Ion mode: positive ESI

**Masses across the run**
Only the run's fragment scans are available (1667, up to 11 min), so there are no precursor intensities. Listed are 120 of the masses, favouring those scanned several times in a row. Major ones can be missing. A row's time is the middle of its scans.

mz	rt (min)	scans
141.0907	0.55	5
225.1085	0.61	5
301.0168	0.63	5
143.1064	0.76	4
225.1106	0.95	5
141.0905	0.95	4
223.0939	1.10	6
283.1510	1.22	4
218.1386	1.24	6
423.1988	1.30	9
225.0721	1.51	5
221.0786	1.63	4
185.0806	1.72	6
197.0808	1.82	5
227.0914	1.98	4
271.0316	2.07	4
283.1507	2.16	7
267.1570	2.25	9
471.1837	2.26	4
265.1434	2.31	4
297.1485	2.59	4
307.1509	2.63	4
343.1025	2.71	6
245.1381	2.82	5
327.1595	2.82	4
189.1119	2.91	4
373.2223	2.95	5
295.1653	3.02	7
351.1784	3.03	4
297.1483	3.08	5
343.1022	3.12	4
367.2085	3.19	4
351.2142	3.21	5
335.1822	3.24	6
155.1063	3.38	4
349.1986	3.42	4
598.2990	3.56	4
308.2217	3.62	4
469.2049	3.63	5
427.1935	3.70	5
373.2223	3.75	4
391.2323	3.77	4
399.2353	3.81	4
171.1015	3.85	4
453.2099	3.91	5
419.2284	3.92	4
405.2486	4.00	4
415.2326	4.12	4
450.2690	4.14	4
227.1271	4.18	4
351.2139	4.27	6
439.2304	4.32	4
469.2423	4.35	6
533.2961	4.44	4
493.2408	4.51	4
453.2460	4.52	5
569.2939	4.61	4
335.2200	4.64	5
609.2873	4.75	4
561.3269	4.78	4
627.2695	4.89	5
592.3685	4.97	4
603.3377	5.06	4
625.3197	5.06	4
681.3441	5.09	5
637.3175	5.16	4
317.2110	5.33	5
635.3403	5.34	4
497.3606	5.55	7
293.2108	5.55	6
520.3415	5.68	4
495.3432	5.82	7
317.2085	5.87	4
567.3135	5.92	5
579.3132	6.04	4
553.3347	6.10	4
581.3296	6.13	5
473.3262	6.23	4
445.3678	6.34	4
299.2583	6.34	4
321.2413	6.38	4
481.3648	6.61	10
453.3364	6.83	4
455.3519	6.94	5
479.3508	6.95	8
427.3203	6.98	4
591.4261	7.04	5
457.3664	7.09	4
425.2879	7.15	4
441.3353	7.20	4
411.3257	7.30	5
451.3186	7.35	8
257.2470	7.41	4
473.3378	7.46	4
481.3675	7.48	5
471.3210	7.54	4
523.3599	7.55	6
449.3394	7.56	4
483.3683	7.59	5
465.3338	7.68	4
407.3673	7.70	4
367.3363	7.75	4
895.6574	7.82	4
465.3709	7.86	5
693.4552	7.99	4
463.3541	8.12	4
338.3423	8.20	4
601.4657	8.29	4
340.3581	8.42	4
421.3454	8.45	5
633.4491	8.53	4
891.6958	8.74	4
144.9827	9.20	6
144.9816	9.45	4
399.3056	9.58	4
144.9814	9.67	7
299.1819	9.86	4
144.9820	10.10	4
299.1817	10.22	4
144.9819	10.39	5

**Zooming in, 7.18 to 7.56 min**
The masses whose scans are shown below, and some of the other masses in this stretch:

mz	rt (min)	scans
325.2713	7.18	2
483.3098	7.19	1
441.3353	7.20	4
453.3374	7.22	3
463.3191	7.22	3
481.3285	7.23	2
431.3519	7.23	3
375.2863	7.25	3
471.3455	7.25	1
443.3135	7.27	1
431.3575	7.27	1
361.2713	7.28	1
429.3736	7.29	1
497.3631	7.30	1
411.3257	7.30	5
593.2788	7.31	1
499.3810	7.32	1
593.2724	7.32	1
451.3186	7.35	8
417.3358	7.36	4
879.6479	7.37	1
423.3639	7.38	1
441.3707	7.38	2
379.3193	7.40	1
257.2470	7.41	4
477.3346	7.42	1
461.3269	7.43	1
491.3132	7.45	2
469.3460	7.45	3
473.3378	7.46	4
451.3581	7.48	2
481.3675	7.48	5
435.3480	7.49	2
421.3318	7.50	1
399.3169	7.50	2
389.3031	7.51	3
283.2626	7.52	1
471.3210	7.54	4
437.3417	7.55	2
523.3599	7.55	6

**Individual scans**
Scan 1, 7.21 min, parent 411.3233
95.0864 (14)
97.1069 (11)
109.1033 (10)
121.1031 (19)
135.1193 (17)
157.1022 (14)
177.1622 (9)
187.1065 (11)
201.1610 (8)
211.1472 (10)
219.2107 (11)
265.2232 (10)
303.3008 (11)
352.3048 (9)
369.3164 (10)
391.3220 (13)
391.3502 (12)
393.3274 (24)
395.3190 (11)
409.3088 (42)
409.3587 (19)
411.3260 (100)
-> Tentative composition C28H43O2+. This scan alone may not settle the call.

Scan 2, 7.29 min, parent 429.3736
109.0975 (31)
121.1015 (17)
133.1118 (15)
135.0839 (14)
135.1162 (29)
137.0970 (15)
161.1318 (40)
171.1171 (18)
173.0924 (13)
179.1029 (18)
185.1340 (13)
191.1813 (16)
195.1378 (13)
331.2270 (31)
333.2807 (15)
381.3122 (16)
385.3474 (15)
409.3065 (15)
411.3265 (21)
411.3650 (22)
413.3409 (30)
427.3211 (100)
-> Tentative composition C29H49O2+.

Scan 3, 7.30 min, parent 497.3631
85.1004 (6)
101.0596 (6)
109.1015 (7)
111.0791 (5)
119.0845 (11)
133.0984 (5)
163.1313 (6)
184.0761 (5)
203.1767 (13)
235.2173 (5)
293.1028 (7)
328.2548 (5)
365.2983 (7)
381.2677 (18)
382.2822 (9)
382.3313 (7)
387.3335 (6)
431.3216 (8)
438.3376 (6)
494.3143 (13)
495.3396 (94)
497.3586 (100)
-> By mass alone: 109.1015 C8H13+, 101.0596 C5H9O2+, 85.1004 C6H13+. Formula: undetermined. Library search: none.

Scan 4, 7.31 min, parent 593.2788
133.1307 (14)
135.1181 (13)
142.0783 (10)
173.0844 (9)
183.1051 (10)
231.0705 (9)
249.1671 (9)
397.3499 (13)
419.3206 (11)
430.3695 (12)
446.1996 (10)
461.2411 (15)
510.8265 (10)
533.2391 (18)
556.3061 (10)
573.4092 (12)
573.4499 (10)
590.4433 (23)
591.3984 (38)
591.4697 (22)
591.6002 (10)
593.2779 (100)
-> Formula: undetermined. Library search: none.

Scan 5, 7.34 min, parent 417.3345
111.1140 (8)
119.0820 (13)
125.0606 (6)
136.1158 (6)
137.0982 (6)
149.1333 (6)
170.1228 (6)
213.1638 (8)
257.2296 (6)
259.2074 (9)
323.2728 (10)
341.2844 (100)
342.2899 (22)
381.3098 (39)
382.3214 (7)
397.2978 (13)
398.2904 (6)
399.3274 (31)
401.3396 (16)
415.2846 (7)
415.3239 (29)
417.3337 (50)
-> Composition C27H45O3+; not identified further. This scan alone may not settle the call.

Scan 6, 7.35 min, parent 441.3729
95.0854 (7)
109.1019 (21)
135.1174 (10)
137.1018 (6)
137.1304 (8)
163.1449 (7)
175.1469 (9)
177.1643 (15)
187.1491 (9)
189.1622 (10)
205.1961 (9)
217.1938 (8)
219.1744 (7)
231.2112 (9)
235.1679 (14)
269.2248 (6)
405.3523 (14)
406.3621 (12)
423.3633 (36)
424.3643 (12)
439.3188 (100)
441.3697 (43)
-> Composition C30H49O2+; not identified further. This scan alone may not settle the call.

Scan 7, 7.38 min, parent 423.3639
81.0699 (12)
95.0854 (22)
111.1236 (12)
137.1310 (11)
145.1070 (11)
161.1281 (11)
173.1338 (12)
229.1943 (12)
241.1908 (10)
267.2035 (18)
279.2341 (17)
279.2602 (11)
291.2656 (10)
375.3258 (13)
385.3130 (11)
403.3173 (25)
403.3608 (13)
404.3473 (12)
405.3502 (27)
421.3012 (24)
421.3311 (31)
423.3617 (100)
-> By mass alone: 161.1281 C7H17N2O2+, 95.0854 C7H11+, 81.0699 C6H9+. Formula: undetermined. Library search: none.

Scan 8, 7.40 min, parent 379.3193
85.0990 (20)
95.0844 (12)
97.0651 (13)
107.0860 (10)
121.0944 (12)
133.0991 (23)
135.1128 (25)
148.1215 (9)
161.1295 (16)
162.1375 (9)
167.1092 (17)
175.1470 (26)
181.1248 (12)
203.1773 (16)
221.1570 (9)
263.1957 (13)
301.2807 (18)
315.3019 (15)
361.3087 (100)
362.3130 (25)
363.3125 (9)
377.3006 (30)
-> Tentative composition C24H43O3+. This scan alone may not settle the call. Much of the strong signal is not assigned to this ion.

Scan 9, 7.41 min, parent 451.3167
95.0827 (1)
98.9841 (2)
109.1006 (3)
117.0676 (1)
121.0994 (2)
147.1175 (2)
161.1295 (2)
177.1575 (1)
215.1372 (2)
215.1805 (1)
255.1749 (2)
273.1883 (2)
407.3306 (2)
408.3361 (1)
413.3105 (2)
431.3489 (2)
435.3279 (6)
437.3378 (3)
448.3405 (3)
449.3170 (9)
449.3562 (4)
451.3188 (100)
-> By mass alone: 109.1006 C8H13+. Formula: undetermined. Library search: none.

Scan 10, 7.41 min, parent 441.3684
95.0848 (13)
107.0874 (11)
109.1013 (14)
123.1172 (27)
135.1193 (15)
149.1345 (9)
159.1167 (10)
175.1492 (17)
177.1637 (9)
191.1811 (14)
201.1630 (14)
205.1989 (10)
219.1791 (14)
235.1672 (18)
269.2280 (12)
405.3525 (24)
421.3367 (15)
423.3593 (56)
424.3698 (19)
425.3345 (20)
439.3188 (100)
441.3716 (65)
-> By mass alone: 159.1167 C12H15+, 123.1172 C9H15+, 109.1013 C8H13+, 95.0848 C7H11+. Formula: undetermined. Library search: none.

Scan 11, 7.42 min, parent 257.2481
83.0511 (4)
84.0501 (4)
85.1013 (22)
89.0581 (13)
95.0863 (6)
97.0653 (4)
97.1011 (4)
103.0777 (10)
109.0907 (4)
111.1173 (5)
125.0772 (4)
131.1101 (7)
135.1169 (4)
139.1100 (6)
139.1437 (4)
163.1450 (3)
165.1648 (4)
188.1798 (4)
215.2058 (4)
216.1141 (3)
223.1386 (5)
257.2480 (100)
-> Likely formula C16H32O2 ([M+H]+, ion C16H33O2+).

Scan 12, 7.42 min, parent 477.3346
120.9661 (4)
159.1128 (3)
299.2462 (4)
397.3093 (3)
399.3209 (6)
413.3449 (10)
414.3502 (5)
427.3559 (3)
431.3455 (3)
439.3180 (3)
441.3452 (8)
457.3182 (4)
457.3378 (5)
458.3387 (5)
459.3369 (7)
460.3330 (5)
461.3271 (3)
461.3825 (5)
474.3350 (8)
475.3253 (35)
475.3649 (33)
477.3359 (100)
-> By mass alone: 159.1128 C7H15N2O2+. Formula: undetermined. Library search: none.

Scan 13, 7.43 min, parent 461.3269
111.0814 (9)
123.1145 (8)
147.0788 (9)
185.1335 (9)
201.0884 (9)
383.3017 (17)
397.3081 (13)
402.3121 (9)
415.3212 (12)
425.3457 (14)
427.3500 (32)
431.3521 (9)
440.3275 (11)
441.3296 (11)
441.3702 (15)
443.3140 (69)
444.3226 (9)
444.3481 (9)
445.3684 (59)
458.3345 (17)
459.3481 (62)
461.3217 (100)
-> Precursor loses CH2O2 to 415.3212. Formula: undetermined. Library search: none.

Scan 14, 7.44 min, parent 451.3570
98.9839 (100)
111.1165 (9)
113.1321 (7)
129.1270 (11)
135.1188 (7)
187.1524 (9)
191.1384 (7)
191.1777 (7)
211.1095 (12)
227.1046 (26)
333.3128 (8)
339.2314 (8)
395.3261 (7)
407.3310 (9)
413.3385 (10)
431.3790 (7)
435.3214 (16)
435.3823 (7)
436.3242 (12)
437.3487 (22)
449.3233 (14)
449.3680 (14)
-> Tentative composition C31H47O2+.

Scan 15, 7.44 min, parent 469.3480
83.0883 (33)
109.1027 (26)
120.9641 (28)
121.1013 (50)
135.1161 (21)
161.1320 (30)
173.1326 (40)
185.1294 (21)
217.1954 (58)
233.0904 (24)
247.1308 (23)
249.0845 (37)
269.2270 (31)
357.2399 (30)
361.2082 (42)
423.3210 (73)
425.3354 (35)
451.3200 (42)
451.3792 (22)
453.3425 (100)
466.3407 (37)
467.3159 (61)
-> By mass alone: 173.1326 C13H17+, 161.1320 C12H17+, 135.1161 C10H15+, 121.1013 C9H13+. Formula: undetermined. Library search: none.

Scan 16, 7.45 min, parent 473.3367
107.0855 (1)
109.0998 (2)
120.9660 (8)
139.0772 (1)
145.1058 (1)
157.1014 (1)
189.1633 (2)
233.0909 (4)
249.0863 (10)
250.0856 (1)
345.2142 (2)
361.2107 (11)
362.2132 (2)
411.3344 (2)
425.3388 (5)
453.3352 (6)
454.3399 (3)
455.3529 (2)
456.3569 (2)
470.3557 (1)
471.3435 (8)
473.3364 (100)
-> Tentative composition C24H51NaO5P+.

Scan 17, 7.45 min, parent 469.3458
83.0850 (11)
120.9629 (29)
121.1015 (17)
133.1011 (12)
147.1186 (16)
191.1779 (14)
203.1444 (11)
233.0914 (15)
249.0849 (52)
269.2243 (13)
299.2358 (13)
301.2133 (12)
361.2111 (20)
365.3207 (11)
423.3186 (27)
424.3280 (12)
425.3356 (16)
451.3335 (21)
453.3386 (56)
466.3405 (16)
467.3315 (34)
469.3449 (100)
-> Precursor loses H2O to 451.3335. By mass alone: 133.1011 C10H13+, 121.1015 C9H13+, 83.0850 C6H11+. Formula: undetermined. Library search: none.

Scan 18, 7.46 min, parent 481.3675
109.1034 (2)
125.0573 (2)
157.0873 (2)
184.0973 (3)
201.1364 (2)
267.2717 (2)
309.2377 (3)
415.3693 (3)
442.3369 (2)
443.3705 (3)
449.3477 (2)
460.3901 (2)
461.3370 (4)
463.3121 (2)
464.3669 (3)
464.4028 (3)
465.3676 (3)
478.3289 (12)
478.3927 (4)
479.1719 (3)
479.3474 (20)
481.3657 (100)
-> Formula: undetermined. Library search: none.

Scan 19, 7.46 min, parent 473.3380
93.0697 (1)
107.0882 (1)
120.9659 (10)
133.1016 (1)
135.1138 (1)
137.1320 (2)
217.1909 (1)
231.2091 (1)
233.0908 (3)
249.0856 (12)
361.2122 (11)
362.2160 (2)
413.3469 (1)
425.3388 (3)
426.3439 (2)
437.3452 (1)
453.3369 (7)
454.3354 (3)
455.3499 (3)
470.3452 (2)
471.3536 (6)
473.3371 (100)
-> Tentative composition C24H51NaO5P+.

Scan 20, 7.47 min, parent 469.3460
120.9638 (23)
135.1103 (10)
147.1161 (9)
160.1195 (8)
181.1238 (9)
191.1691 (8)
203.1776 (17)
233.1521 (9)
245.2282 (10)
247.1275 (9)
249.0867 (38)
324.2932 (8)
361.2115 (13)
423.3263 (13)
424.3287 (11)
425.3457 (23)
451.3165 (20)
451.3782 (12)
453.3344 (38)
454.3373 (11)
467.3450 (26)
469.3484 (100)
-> By mass alone: 147.1161 C11H15+. Formula: undetermined. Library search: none.

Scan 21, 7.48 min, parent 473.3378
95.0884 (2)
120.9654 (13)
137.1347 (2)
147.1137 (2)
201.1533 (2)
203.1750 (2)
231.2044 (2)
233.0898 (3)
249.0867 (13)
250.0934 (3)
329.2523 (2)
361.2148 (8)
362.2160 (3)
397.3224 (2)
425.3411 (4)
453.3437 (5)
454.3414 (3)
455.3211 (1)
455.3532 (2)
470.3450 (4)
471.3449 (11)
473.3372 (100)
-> Tentative composition C24H51NaO5P+.

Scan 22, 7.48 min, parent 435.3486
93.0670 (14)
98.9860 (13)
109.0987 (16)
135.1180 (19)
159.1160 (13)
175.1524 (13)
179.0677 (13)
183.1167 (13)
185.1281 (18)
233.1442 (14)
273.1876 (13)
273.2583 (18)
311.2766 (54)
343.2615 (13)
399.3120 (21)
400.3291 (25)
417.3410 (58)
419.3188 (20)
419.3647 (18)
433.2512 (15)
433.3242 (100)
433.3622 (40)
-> By mass alone: 159.1160 C12H15+. Formula: undetermined. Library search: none.

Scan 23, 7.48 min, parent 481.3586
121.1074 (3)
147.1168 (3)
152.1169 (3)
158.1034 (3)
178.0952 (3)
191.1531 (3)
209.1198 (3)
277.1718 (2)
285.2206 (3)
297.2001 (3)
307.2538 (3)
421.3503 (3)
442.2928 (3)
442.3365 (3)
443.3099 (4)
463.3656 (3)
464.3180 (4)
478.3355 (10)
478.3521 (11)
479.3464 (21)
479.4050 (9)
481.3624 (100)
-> By mass alone: 147.1168 C11H15+. Formula: undetermined. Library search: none.

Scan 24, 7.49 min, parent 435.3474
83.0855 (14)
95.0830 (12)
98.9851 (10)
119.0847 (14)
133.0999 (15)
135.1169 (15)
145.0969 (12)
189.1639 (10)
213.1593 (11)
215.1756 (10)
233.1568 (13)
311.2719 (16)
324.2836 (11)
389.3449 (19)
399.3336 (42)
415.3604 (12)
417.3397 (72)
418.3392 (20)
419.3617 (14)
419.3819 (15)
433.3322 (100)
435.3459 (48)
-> Tentative composition C27H47O4+.

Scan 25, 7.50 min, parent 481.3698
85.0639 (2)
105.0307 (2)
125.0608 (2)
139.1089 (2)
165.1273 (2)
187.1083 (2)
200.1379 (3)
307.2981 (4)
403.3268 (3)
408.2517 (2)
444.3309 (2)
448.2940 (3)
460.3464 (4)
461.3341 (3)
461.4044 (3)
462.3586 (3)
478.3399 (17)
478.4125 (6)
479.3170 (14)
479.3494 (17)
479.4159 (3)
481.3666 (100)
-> By mass alone: 165.1273 C11H17O+. Formula: undetermined. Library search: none.

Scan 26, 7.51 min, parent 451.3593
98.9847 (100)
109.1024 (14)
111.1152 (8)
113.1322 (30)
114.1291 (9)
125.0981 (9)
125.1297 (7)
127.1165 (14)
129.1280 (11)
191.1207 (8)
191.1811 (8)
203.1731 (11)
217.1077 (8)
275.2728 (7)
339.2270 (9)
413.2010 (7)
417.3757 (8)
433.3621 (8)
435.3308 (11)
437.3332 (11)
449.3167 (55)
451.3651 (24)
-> By mass alone: 113.1322 C8H17+. Formula: undetermined. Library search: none.

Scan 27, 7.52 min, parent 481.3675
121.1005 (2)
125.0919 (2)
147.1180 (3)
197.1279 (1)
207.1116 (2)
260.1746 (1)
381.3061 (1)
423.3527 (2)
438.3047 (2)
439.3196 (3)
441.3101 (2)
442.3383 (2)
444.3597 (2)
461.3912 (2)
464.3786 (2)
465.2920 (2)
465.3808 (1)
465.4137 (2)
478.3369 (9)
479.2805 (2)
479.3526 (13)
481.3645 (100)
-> Precursor loses C3H6 to 439.3196. By mass alone: 121.1005 C9H13+. Formula: undetermined. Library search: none.

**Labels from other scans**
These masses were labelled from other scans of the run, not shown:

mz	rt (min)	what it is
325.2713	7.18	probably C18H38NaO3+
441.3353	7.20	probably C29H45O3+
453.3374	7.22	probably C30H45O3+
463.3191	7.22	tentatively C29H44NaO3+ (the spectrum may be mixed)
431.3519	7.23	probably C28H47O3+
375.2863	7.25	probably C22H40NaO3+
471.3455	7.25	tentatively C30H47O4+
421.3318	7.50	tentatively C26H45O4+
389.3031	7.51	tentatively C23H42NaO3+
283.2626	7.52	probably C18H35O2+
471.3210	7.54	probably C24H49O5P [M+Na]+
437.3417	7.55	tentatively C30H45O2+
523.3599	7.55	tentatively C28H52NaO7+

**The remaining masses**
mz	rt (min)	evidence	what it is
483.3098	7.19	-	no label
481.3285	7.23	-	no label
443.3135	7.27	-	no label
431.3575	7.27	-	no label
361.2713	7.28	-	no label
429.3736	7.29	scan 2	tentatively C29H49O2+
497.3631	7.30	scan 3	no label
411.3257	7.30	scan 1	tentatively C28H43O2+
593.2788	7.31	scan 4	no label
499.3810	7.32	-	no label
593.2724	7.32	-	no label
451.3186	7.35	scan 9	no label
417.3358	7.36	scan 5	probably C27H45O3+
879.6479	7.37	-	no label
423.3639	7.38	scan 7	no label
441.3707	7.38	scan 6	probably C30H49O2+
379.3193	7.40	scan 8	tentatively C24H43O3+ (the spectrum may be mixed)
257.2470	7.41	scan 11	probably C16H32O2 [M+H]+
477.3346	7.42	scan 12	no label
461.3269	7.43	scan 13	no label
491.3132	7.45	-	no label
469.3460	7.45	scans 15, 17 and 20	no label
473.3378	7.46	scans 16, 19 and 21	tentatively C24H51NaO5P+
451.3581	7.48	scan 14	tentatively C31H47O2+
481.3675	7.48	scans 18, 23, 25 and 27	no label
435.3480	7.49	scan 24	tentatively C27H47O4+
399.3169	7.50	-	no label